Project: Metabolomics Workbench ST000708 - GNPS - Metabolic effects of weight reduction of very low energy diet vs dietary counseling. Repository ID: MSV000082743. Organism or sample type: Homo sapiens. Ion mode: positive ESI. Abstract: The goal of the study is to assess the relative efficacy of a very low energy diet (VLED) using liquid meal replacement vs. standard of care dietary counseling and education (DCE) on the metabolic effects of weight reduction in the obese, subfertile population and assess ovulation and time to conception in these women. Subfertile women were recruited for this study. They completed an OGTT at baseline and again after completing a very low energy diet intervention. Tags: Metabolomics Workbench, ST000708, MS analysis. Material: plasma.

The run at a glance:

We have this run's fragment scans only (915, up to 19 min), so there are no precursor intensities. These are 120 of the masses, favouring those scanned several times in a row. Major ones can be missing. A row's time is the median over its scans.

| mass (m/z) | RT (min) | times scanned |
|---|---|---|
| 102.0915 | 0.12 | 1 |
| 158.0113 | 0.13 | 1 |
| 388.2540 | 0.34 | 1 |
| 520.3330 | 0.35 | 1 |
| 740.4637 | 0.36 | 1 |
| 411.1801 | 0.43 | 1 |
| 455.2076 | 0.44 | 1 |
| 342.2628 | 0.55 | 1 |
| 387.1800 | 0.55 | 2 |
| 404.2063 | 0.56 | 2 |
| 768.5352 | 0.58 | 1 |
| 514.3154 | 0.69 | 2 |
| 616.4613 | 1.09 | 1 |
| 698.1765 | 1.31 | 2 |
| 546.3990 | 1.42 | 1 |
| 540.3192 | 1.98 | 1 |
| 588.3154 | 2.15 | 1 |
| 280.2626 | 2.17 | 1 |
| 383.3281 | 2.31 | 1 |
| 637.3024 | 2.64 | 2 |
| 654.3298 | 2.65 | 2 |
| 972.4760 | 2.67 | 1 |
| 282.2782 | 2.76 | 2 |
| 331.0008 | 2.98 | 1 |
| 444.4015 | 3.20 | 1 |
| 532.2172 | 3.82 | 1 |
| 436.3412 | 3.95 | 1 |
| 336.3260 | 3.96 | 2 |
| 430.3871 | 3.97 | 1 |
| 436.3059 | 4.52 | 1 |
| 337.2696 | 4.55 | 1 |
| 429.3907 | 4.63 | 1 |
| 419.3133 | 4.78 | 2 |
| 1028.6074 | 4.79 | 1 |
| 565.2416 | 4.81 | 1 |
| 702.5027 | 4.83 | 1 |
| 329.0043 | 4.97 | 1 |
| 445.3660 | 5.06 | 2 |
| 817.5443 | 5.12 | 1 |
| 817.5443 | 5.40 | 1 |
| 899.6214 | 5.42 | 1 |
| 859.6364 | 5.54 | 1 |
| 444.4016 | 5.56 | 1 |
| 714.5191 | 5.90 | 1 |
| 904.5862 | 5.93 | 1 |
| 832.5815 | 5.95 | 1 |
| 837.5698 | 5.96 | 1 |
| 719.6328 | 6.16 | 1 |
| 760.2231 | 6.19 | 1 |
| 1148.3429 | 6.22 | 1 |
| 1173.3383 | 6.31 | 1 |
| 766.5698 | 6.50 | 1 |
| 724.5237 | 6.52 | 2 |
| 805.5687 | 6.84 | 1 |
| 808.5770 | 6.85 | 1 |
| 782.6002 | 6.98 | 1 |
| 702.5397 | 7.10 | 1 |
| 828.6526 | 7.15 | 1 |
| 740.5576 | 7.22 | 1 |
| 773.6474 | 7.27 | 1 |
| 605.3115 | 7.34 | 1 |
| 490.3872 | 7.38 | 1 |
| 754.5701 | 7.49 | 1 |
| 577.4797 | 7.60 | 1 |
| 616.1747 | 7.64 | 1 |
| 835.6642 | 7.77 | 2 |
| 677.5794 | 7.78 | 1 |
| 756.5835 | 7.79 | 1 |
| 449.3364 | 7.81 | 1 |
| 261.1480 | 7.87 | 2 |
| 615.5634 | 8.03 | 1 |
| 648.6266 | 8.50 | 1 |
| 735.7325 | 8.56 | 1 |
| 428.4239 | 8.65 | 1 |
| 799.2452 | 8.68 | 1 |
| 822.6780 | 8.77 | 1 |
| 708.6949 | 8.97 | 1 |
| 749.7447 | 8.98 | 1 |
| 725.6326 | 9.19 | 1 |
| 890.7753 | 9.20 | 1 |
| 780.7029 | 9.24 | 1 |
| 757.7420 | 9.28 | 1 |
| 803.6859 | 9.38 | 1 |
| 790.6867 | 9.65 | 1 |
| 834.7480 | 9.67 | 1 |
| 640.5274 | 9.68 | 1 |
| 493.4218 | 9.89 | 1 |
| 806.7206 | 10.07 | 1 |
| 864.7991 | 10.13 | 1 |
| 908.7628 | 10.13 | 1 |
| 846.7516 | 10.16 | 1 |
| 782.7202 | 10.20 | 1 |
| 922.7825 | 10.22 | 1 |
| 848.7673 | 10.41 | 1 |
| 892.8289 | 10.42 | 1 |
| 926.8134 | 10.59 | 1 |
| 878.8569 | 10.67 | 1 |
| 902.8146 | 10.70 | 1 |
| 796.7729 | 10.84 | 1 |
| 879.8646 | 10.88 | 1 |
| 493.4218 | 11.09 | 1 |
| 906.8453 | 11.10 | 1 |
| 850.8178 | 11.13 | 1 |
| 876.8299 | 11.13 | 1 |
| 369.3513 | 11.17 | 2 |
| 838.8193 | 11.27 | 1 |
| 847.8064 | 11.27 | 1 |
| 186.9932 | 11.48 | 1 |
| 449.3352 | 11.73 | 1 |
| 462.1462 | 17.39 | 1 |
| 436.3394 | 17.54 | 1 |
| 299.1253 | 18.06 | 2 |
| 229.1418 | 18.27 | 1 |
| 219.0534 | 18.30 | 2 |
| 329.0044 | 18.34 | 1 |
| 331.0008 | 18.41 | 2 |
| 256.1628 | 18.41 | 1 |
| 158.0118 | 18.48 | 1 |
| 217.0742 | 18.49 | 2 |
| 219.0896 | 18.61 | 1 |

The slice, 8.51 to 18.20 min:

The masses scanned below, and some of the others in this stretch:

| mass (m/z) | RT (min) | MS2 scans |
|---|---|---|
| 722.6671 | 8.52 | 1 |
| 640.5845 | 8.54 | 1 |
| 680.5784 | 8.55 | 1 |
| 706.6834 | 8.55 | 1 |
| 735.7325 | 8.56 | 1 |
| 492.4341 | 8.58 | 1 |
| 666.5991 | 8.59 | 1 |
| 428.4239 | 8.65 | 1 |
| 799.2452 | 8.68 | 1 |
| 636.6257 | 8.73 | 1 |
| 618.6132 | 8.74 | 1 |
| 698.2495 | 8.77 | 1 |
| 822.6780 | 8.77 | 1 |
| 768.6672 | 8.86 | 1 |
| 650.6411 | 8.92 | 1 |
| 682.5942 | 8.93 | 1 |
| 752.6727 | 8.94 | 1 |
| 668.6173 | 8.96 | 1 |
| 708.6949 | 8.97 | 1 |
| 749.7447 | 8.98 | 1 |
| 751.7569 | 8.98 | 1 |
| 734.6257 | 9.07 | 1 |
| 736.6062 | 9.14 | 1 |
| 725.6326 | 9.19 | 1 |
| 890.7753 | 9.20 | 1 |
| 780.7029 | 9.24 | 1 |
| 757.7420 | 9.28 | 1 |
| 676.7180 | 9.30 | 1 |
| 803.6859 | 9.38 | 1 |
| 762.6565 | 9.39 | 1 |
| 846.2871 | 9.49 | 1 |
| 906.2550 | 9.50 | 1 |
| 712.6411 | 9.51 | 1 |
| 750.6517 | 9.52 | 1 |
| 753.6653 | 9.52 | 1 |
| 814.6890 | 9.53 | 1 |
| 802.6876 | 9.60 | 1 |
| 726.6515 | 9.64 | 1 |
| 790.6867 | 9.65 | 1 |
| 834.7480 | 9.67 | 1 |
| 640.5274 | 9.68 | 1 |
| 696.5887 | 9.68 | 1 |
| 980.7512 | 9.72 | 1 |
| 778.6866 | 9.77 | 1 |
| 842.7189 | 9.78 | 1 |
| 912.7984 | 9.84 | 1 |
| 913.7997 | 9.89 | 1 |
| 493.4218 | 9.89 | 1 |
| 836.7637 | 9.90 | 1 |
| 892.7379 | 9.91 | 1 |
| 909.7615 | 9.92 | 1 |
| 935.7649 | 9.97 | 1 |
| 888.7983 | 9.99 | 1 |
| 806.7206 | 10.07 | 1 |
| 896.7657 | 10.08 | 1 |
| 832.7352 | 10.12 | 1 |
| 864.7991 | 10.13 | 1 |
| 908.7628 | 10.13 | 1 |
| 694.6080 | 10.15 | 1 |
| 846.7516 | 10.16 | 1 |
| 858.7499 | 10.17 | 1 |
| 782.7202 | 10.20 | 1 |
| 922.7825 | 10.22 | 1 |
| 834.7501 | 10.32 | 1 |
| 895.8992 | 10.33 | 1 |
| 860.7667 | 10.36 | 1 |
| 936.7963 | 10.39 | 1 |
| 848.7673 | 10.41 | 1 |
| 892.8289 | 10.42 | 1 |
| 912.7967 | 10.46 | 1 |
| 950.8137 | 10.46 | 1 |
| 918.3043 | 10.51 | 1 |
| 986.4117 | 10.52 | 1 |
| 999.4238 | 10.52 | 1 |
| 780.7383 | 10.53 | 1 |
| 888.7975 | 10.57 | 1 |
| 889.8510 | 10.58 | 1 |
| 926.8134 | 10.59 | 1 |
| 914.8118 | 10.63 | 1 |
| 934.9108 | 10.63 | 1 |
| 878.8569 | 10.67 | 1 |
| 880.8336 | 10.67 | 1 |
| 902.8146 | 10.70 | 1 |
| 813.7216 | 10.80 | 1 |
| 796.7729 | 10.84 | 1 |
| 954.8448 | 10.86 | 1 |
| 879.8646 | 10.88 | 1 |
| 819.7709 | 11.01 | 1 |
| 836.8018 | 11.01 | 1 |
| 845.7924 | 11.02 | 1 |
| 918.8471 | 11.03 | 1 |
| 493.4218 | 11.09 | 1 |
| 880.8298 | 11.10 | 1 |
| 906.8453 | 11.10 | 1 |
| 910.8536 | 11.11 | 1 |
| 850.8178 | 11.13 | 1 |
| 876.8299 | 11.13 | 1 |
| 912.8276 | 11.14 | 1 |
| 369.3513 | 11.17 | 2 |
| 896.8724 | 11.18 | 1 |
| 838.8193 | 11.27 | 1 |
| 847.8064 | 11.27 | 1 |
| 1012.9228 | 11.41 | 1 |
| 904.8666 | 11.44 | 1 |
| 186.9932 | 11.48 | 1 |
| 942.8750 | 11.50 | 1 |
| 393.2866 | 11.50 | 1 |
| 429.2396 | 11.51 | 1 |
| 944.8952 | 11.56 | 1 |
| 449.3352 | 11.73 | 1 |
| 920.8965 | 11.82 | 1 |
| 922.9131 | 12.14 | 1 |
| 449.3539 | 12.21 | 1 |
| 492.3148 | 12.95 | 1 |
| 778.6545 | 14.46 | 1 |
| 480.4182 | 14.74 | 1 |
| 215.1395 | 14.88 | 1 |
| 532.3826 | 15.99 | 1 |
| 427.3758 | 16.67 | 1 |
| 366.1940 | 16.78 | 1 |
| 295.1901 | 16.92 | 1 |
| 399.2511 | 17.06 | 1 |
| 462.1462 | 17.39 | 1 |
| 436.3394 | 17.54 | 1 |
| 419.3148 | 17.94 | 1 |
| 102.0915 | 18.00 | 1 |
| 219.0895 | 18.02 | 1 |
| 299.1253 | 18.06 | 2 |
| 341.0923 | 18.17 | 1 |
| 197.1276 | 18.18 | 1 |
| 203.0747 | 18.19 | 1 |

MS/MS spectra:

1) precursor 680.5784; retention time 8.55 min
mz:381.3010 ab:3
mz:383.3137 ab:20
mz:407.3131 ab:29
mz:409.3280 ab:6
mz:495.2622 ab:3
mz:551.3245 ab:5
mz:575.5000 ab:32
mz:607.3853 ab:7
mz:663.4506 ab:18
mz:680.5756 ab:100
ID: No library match. Formula candidates: C41H78NO6+ 0.64. Under C41H78NO6+: fragment formulas: 575.5000 C37H67O4+, 407.3131 C25H43O4+, 383.3137 C23H43O4+, 381.3010 C23H41O4+.

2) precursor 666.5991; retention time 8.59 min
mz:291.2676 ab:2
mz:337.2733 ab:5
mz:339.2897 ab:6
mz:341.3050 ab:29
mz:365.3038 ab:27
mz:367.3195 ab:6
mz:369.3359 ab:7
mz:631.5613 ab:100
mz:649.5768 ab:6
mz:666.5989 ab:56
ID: Level 3: DG 18:0_20:2 | C41H76O5 | [M+NH4]+. Chain lengths come from the fragments; sn-positions and double-bond positions are open.
Peak formulas, by exact mass:
666.5989: precursor
649.5768: C41H77O5+ loss of NH3
369.3359: C23H45O3+
367.3195: C23H43O3+
365.3038: C23H41O3+
341.3050: C21H41O3+
339.2897: C21H39O3+
337.2733: C21H37O3+

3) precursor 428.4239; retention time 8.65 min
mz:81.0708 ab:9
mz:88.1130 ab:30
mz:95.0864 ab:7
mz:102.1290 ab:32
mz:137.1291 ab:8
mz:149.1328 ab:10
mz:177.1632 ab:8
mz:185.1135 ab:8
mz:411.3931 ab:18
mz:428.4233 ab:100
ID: Tentative composition C30H54N+. This scan alone may not settle the call.

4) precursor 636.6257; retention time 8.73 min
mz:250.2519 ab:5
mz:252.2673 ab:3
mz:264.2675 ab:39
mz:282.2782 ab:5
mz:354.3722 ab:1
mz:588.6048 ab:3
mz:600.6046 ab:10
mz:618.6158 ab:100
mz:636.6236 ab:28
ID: Cer 18:1;O2/23:0, C41H81NO3, [M+H]+; ceramide by its class-specific fragments.
Peak formulas, by exact mass:
636.6236: precursor
618.6158: C41H80NO2+ loss of H2O
600.6046: C41H78NO+ loss of 2 H2O
282.2782: C18H36NO+
264.2675: C18H34N+
250.2519: C17H32N+

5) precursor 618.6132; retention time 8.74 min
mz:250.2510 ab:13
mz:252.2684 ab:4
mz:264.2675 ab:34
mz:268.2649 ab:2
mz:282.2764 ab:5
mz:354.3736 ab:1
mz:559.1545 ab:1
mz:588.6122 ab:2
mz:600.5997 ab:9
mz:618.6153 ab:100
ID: Comes out with scan 4, and the two masses fit one molecule, C41H81NO3, as [M+H]+ there and [M+H-H2O]+ here. That would make the ion C41H80NO2+.
Peak formulas, by exact mass:
618.6153: precursor
264.2675: C18H34N+
252.2684: C17H34N+

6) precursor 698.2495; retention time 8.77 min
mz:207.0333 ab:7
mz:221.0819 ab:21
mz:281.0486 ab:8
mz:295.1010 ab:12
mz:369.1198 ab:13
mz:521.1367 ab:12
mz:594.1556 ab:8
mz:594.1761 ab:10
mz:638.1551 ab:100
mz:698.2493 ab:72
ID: Likely siloxane background ion. This scan alone may not settle the call. (p = 0.93)

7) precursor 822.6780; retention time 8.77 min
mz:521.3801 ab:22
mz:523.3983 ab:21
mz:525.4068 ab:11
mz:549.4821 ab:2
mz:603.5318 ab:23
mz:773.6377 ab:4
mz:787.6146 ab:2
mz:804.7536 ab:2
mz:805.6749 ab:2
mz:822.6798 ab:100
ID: Ion C49H92NO8+, likely [M+NH4]+ of C49H88O8; structure open. (p = 0.90). Likely class: Glycerolipids.
Peak formulas, by exact mass:
822.6798: precursor
805.6749: C49H91NO7+•
603.5318: C39H71O4+
523.3983: C31H55O6+
521.3801: C31H53O6+

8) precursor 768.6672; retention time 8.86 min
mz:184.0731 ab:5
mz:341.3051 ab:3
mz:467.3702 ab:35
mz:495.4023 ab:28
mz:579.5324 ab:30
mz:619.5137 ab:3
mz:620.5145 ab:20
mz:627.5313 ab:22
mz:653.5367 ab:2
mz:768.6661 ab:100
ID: Tentative composition C46H90NO7+.
Peak formulas, by exact mass:
768.6661: precursor
653.5367: C39H73O7+
579.5324: C37H71O4+
495.4023: C30H55O5+
467.3702: C28H51O5+
341.3051: C21H41O3+

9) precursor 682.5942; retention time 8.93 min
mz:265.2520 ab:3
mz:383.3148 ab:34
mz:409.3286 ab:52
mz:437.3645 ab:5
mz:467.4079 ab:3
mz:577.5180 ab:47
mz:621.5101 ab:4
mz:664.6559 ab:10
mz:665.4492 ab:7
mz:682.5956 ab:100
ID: Ion C41H80NO6+, likely [M+NH4]+ of C41H76O6; structure open. (p = 0.97). Likely class: Glycerolipids.
Peak formulas, by exact mass:
682.5956: precursor
577.5180: C37H69O4+
467.4079: C29H55O4+
409.3286: C25H45O4+
383.3148: C23H43O4+
265.2520: C18H33O+

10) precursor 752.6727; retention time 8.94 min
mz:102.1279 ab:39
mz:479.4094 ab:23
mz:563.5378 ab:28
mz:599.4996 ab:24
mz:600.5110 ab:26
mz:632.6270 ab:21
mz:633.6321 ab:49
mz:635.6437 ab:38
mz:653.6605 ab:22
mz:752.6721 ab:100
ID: The ion is C46H90NO6+. This scan alone may not settle the call.

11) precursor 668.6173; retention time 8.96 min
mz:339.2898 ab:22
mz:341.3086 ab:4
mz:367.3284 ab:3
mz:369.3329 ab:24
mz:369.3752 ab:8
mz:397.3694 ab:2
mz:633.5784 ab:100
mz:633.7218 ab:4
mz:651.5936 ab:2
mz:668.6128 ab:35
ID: [M+NH4]+ of DG 18:1_20:0, C41H78O5 (rule-based lipid annotation).
Peak formulas, by exact mass:
668.6128: precursor
633.5784: C41H77O4+ loss of H2O + NH3
339.2898: C21H39O3+

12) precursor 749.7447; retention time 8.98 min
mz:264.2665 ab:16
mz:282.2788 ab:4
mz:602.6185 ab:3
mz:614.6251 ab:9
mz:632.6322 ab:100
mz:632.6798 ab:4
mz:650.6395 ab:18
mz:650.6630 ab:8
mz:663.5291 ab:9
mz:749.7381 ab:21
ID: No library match. Formula candidates: C48H97N2O3+ 0.12.

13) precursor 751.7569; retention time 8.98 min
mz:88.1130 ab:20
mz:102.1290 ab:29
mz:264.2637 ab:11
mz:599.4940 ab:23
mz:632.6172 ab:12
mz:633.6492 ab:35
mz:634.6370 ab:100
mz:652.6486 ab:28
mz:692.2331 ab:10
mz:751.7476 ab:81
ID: Tentatively the lipid Cer 48:2;O2 (C48H93NO3, [M+NH4]+). The selected precursor is its M+2 isotope peak. (p = 0.53)

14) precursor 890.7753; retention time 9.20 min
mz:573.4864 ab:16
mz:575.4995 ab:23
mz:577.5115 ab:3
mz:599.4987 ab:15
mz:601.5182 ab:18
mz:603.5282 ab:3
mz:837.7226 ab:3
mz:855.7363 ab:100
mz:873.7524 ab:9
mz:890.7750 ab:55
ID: The ion is C55H104NO7+.

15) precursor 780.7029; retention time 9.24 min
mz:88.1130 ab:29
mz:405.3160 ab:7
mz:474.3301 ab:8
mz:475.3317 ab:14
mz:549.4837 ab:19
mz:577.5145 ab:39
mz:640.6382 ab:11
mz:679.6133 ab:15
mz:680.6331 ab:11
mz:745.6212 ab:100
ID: The ion is C48H94NO6+. This scan alone may not settle the call.

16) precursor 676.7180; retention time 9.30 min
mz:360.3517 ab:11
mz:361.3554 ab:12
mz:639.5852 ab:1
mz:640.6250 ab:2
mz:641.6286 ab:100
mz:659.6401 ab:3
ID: Likely inorganic or metal-containing ion. (p = 0.80)

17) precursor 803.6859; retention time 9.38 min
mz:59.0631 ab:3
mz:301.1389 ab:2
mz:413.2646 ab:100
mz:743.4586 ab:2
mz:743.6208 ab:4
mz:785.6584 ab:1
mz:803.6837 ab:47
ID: Tentative composition C49H91N2O6+. Another ion of the same compound would help confirm this. (p = 0.86).
Peak formulas, by exact mass:
803.6837: precursor
413.2646: C21H37N2O6+

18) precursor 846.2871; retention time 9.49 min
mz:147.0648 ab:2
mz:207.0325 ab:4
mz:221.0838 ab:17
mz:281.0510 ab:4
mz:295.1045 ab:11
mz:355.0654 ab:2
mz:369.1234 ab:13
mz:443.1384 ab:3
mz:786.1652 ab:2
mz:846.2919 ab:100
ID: Likely siloxane background ion. (p = 0.95)

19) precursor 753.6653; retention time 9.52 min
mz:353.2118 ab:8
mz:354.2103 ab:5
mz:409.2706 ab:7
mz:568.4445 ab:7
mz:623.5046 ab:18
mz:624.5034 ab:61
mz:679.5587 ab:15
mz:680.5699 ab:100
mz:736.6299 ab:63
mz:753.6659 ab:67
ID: Tentative composition C45H89N2O6+. Another ion of the same compound would help confirm this.

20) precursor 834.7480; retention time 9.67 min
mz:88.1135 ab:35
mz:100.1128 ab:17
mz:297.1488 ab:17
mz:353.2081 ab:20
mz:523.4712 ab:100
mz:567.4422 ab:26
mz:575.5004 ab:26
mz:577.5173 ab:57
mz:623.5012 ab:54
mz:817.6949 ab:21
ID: Tentative composition C52H100NO6+. (p = 0.63).
Peak formulas, by exact mass:
577.5173: C37H69O4+
575.5004: C37H67O4+
523.4712: C33H63O4+

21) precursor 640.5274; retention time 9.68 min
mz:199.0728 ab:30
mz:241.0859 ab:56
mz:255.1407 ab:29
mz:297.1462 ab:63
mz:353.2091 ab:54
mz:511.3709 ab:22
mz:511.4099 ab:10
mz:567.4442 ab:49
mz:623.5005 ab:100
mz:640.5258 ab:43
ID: Tentative composition C41H70NO4+. Another ion of the same compound would help confirm this.

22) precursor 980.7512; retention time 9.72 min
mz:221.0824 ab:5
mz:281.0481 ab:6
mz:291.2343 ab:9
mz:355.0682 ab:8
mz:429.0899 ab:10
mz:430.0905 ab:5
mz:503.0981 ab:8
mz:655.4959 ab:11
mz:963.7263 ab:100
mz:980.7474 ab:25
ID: Tentative composition C58H103NNaO9+. Another ion of the same compound would help confirm this. (p = 0.71).
Peak formulas, by exact mass:
980.7474: precursor
963.7263: C58H100NaO9+ loss of NH3
655.4959: C41H67O6+

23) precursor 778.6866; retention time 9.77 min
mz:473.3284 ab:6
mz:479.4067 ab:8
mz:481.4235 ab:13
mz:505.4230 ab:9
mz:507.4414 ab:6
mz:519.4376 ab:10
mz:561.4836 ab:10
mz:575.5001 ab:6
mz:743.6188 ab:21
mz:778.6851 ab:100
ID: Level 4: C48H92NO6+.
Peak formulas, by exact mass:
778.6851: precursor
575.5001: C37H67O4+
519.4376: C33H59O4+
507.4414: C32H59O4+
505.4230: C32H57O4+
481.4235: C30H57O4+
479.4067: C30H55O4+

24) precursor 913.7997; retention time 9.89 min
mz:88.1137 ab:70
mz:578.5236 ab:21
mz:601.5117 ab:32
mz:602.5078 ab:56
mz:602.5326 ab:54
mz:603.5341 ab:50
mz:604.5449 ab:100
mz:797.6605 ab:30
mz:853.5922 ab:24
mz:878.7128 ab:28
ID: The ion is C58H106NO6+. The selected precursor is its M+1 isotope peak. (p = 0.96)

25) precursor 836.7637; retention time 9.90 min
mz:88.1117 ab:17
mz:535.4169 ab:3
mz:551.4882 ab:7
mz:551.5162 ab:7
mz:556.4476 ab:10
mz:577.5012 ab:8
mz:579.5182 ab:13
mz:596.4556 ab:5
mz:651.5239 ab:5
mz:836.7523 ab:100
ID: The ion is C52H102NO6+. This scan alone may not settle the call.

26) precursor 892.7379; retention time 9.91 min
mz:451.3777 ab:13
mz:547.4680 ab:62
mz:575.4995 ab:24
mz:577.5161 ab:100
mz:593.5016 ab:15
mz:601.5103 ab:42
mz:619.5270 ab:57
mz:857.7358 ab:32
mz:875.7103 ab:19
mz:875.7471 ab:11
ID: Ion C57H98NO6+, likely [M+NH4]+ of C57H94O6; structure open. (p = 0.93).
Peak formulas, by exact mass:
875.7103: C57H95O6+ loss of NH3
619.5270: C39H71O5+
593.5016: C36H67NO5+•
577.5161: C37H69O4+
575.4995: C37H67O4+
451.3777: C28H51O4+

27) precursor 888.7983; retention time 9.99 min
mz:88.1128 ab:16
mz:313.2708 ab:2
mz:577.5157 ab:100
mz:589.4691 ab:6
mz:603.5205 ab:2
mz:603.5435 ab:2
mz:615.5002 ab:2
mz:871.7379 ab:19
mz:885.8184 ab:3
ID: Ion C56H106NO6+, likely [M+NH4]+ of C56H102O6; structure open. (p = 0.89).
Peak formulas, by exact mass:
577.5157: C37H69O4+

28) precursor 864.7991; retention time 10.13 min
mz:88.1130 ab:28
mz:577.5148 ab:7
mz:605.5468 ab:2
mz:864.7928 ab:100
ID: Tentative composition C54H106NO6+.

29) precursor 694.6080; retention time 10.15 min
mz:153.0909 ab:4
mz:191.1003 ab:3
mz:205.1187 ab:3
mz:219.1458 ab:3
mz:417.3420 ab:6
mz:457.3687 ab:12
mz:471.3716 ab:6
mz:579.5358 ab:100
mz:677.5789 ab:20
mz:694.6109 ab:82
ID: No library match. Formula candidates: C41H80N3O5+ 0.35.

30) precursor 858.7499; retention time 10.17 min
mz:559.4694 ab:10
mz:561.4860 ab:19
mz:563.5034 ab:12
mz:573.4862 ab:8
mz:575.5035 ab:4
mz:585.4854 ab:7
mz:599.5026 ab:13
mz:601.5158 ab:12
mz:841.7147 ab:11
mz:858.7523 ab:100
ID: The ion is C54H100NO6+. (p = 1.00).
Peak formulas, by exact mass:
858.7523: precursor
601.5158: C39H69O4+
599.5026: C39H67O4+
585.4854: C38H65O4+
575.5035: C37H67O4+
573.4862: C37H65O4+
563.5034: C36H67O4+
561.4860: C36H65O4+
559.4694: C36H63O4+

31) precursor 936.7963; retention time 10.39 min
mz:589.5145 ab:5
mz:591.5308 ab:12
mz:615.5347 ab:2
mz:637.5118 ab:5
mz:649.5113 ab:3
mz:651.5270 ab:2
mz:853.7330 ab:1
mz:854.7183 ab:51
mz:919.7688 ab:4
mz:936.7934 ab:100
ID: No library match. No formula scored well.

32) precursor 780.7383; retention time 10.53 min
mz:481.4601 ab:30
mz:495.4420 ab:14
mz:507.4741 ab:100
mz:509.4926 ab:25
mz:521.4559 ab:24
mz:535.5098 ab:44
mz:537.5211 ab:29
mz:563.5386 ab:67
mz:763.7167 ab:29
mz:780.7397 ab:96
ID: Ion C49H98NO5+, likely [M+NH4]+ of C49H94O5; structure open. (p = 0.96). Likely class: Glycerolipids.
Peak formulas, by exact mass:
780.7397: precursor
763.7167: C49H95O5+ loss of NH3
563.5386: C37H71O3+
537.5211: C35H69O3+
535.5098: C35H67O3+
509.4926: C33H65O3+
507.4741: C33H63O3+
495.4420: C31H59O4+
481.4601: C31H61O3+

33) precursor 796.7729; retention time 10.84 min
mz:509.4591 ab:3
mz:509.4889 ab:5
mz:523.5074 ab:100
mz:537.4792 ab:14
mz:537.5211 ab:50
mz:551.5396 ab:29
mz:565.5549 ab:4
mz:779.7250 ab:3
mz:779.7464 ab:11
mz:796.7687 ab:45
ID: Ion C50H102NO5+, likely [M+NH4]+ of C50H98O5; structure open. (p = 0.97). Likely class: Glycerolipids.
Peak formulas, by exact mass:
796.7687: precursor
779.7464: C50H99O5+ loss of NH3
551.5396: C36H71O3+
537.5211: C35H69O3+
523.5074: C34H67O3+

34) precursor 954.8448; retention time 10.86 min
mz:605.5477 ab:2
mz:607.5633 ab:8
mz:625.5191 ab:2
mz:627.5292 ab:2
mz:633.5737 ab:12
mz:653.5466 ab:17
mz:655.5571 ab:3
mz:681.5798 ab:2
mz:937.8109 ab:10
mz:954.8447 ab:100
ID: The ion is C61H112NO6+. (p = 1.00). Likely class: Glycerolipids.
Peak formulas, by exact mass:
954.8447: precursor
681.5798: C45H77O4+
653.5466: C43H73O4+
625.5191: C41H69O4+
607.5633: C39H75O4+
605.5477: C39H73O4+

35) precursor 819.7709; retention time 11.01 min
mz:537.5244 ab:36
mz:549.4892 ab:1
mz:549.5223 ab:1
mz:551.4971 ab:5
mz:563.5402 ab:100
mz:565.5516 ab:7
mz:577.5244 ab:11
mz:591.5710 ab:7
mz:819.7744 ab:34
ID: Ion C53H103O5+, likely [M+H]+ of C53H102O5; structure open. (p = 0.98). Likely class: Glycerolipids.
Peak formulas, by exact mass:
819.7744: precursor
591.5710: C39H75O3+
565.5516: C37H73O3+
563.5402: C37H71O3+
537.5244: C35H69O3+

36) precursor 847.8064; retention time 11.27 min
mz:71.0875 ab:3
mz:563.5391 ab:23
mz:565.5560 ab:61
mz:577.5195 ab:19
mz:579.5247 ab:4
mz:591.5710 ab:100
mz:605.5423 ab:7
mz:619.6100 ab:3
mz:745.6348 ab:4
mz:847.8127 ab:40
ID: Ion C55H107O5+, likely [M+H]+ of C55H106O5; structure open. (p = 0.96). Likely class: Glycerolipids.
Peak formulas, by exact mass:
847.8127: precursor
591.5710: C39H75O3+
577.5195: C37H69O4+
565.5560: C37H73O3+
563.5391: C37H71O3+

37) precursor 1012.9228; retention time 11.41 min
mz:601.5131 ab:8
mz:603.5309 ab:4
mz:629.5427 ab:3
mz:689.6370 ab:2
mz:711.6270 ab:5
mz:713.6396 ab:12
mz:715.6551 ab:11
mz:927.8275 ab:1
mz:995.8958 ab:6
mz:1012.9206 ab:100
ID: Level 3: TG 62:4 | C65H118O6 | [M+NH4]+.
Peak formulas, by exact mass:
1012.9206: precursor
995.8958: C65H119O6+ loss of NH3
927.8275: C59H109NO6+•
715.6551: C47H87O4+
713.6396: C47H85O4+
711.6270: C47H83O4+
603.5309: C39H71O4+

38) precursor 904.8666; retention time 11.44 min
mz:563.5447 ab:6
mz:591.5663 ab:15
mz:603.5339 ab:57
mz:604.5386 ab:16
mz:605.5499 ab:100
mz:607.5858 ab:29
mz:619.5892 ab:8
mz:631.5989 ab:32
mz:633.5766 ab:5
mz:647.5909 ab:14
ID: Tentative composition C58H114NO5+. (p = 0.76). Likely class: Glycerolipids.
Peak formulas, by exact mass:
631.5989: C42H79O3+
605.5499: C39H73O4+

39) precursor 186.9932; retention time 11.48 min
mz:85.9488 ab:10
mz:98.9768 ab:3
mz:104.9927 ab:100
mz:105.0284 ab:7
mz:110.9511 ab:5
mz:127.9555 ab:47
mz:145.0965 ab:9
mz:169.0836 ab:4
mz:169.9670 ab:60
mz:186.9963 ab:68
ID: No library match. No formula scored well. Losses from the precursor: NH3 to 169.9670.

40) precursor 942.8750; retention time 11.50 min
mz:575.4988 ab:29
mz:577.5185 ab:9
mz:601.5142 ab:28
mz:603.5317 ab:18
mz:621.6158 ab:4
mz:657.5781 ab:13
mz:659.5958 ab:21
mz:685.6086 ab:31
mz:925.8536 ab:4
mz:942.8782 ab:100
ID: Ion C61H116NO5+, likely [M+NH4]+ of C61H112O5; structure open. (p = 0.90).
Peak formulas, by exact mass:
942.8782: precursor
925.8536: C61H113O5+ loss of NH3
685.6086: C45H81O4+
659.5958: C43H79O4+
657.5781: C43H77O4+
621.6158: C41H81O3+
603.5317: C39H71O4+
577.5185: C37H69O4+

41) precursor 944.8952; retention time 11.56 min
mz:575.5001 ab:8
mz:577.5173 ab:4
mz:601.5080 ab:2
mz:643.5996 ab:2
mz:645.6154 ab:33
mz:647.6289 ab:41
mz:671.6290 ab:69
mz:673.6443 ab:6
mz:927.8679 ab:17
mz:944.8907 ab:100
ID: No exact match. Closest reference: TG O-58:2 ([M+NH4]+ 946.9161), shifted by -2.0157 (-H2). 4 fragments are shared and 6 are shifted. Ion C61H118NO5+, neutral C61H114O5. Treat the relationship as a lead only.
Peak formulas, by exact mass:
944.8907: precursor
671.6290: C45H83O3+
645.6154: C43H81O3+
577.5173: C37H69O4+
575.5001: C37H67O4+

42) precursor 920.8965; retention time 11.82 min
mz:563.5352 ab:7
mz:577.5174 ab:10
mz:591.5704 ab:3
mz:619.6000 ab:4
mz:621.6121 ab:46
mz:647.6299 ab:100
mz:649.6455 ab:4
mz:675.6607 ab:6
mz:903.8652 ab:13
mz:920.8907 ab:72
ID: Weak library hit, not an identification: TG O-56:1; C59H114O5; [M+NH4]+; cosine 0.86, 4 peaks. No formula scored well.

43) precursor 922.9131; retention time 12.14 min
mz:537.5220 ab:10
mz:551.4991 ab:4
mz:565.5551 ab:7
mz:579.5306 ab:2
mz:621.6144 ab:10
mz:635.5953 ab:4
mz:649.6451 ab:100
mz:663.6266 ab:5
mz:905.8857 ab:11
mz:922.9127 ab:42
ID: Tentative composition C59H120NO5+.
Peak formulas, by exact mass:
922.9127: precursor
905.8857: C59H117O5+ loss of NH3
649.6451: C43H85O3+
621.6144: C41H81O3+
565.5551: C37H73O3+
537.5220: C35H69O3+

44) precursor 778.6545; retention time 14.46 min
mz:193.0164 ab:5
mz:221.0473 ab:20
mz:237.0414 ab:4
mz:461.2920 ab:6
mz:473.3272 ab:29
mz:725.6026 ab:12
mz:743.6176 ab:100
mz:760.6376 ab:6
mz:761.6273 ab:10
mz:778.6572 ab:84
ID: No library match. No formula scored well. Losses from the precursor: NH3 to 761.6273, H2O + NH3 to 743.6176.

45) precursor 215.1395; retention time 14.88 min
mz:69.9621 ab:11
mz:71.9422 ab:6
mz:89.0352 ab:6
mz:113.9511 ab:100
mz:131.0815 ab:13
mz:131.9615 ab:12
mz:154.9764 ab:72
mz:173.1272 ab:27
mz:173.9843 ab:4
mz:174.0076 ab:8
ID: Tentative composition C10H19N2O3+. Another ion of the same compound would help confirm this. Some main peaks are unassigned, so the spectrum may be mixed.

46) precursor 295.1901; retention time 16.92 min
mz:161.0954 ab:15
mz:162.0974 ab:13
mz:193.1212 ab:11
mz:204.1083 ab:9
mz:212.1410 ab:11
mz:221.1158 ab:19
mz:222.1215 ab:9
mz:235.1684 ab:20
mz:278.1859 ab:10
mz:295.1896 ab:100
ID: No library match. No formula scored well.

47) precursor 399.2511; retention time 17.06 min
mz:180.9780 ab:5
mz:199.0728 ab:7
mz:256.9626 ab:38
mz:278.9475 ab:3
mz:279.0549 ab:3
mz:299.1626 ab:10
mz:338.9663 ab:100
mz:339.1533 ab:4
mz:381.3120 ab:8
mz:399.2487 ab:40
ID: Tentative composition C18H40O7P+. Some main peaks are unassigned, so the spectrum may be mixed.

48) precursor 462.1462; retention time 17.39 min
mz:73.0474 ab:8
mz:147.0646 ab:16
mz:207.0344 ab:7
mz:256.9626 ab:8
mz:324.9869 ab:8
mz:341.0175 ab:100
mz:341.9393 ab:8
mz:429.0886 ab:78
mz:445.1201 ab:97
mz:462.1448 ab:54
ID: Likely siloxane background ion. (p = 0.95)

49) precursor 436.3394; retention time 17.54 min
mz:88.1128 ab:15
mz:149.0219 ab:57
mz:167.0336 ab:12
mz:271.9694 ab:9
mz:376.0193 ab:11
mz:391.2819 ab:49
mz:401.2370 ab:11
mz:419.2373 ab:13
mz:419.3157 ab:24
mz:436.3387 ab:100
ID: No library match. No formula scored well. Losses from the precursor: C2H7N to 391.2819. Low-mass fragments fit 88.1128 C5H14N+.

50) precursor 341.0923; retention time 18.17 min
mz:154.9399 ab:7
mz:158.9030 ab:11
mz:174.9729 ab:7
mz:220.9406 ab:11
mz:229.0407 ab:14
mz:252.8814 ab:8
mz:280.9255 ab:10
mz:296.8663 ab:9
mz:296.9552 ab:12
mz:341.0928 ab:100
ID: Tentative composition C19H18O4P+.

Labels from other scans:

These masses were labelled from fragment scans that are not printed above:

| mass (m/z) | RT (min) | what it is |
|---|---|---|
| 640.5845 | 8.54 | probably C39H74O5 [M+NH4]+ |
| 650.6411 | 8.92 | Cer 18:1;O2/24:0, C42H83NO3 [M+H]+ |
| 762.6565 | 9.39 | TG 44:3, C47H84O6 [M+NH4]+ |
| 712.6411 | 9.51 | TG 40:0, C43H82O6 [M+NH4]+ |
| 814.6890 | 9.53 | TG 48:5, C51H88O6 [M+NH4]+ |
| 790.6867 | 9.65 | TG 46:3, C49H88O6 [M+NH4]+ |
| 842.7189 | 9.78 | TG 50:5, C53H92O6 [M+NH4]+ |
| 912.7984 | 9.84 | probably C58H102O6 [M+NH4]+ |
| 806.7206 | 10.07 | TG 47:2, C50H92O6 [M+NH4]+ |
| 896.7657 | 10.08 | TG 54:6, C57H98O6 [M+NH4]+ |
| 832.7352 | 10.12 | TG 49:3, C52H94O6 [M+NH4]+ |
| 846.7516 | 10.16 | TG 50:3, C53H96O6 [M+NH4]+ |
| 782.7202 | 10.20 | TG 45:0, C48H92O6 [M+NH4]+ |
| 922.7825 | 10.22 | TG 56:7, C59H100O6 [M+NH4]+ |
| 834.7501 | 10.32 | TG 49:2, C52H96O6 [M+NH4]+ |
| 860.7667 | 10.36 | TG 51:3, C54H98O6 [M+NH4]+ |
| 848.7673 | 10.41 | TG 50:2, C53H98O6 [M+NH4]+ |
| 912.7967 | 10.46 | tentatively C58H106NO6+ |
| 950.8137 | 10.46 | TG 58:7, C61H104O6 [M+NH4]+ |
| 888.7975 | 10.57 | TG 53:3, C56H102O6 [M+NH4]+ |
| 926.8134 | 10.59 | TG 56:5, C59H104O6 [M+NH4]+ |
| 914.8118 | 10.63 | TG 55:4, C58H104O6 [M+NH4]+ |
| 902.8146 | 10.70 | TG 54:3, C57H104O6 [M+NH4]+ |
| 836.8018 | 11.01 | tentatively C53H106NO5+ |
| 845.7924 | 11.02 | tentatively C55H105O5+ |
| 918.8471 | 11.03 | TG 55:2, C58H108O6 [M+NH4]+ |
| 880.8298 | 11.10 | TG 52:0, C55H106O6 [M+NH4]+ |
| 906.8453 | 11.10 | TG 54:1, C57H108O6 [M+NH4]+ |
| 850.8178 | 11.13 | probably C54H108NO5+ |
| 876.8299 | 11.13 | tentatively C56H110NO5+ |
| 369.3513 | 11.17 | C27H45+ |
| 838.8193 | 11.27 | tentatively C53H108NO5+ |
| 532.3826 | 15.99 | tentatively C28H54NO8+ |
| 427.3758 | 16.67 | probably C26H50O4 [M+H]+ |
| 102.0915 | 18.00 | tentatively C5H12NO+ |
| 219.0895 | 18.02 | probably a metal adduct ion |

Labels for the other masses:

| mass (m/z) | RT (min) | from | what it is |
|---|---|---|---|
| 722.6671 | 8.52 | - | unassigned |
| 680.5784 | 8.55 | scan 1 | unassigned |
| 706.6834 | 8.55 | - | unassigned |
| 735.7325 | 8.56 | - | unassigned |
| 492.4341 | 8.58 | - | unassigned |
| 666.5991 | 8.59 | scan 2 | DG 18:0_20:2, C41H76O5 [M+NH4]+ |
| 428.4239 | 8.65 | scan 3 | tentatively C30H54N+ |
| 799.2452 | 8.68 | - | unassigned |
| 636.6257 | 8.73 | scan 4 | Cer 18:1;O2/23:0, C41H81NO3 [M+H]+ |
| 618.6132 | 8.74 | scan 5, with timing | probably [M+H-H2O]+ of the molecule that gives 636.6257 (Cer 18:1;O2/23:0) |
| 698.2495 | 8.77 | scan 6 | probably a siloxane background ion |
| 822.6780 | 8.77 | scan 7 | probably C49H88O8 [M+NH4]+ |
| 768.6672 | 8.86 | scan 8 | tentatively C46H90NO7+ |
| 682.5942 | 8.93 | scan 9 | probably C41H76O6 [M+NH4]+ |
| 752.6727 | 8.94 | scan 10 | probably C46H90NO6+ |
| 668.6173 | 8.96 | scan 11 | DG 18:1_20:0, C41H78O5 [M+NH4]+ |
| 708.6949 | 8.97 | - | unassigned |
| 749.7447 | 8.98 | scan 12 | unassigned |
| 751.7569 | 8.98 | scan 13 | perhaps an isotope peak of C48H97N2O3+ |
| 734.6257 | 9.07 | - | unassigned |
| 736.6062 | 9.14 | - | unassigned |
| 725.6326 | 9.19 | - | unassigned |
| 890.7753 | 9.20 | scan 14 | probably C55H104NO7+ |
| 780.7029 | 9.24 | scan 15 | probably C48H94NO6+ |
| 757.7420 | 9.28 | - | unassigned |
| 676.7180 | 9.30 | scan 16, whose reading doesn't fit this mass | unassigned |
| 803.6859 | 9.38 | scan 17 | tentatively C49H91N2O6+ |
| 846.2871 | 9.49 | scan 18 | probably a siloxane background ion |
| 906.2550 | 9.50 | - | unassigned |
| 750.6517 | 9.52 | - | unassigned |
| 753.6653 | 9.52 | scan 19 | tentatively C45H89N2O6+ |
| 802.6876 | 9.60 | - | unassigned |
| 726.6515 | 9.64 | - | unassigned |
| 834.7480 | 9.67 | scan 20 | tentatively C52H100NO6+ |
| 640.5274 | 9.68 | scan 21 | tentatively C41H70NO4+ |
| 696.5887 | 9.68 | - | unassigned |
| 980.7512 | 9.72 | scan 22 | tentatively C58H103NNaO9+ |
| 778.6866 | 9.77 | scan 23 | C48H92NO6+ |
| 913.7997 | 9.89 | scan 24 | perhaps an isotope peak of C58H106NO6+ |
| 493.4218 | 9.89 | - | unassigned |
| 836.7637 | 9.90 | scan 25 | probably C52H102NO6+ |
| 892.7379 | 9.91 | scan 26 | probably C57H94O6 [M+NH4]+ |
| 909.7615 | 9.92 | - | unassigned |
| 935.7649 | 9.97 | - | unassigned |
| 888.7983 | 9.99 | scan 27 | probably C56H102O6 [M+NH4]+ |
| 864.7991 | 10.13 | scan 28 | tentatively C54H106NO6+ |
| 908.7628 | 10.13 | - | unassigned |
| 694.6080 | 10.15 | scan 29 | unassigned |
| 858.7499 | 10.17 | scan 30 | C54H100NO6+ |
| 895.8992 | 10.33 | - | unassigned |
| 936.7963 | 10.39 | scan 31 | unassigned |
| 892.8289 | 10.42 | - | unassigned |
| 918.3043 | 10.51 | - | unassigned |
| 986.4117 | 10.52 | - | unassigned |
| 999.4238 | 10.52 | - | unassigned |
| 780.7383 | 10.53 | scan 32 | probably C49H94O5 [M+NH4]+ |
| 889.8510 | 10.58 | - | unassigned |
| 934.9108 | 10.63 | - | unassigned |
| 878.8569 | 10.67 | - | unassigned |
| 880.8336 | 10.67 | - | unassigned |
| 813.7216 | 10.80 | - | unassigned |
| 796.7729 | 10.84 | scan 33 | probably C50H98O5 [M+NH4]+ |
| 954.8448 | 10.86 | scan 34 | C61H112NO6+ |
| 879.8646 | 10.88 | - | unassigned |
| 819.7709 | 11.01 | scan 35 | probably C53H102O5 [M+H]+ |
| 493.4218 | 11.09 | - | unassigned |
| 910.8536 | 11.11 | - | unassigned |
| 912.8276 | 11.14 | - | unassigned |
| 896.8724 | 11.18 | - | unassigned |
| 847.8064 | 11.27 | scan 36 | probably C55H106O5 [M+H]+ |
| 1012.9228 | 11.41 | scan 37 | TG 62:4, C65H118O6 [M+NH4]+ |
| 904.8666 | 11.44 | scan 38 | tentatively C58H114NO5+ |
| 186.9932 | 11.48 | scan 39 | unassigned |
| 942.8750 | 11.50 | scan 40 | probably C61H112O5 [M+NH4]+ |
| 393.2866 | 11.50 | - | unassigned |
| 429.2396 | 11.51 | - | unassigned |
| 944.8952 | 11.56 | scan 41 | probably C61H114O5 [M+NH4]+ |
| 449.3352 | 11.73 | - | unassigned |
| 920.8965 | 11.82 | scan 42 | unassigned |
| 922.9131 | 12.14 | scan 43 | tentatively C59H120NO5+ |
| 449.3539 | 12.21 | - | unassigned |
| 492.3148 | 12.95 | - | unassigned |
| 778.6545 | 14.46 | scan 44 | unassigned |
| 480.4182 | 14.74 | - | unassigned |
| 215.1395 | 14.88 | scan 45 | tentatively C10H19N2O3+ (the spectrum may be mixed) |
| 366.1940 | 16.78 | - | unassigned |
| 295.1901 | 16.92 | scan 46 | unassigned |
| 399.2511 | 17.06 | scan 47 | tentatively C18H40O7P+ (the spectrum may be mixed) |
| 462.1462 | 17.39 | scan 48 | probably a siloxane background ion |
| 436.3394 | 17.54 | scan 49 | unassigned |
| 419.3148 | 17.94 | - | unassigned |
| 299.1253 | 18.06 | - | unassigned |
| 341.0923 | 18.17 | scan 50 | tentatively C19H18O4P+ |
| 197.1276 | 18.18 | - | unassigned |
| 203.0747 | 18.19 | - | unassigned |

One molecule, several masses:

- At 8.73 min, 2 masses probably come from one molecule, Cer 18:1;O2/23:0 (C41H81NO3): 636.6257 [M+H]+ and 618.6132 [M+H-H2O]+.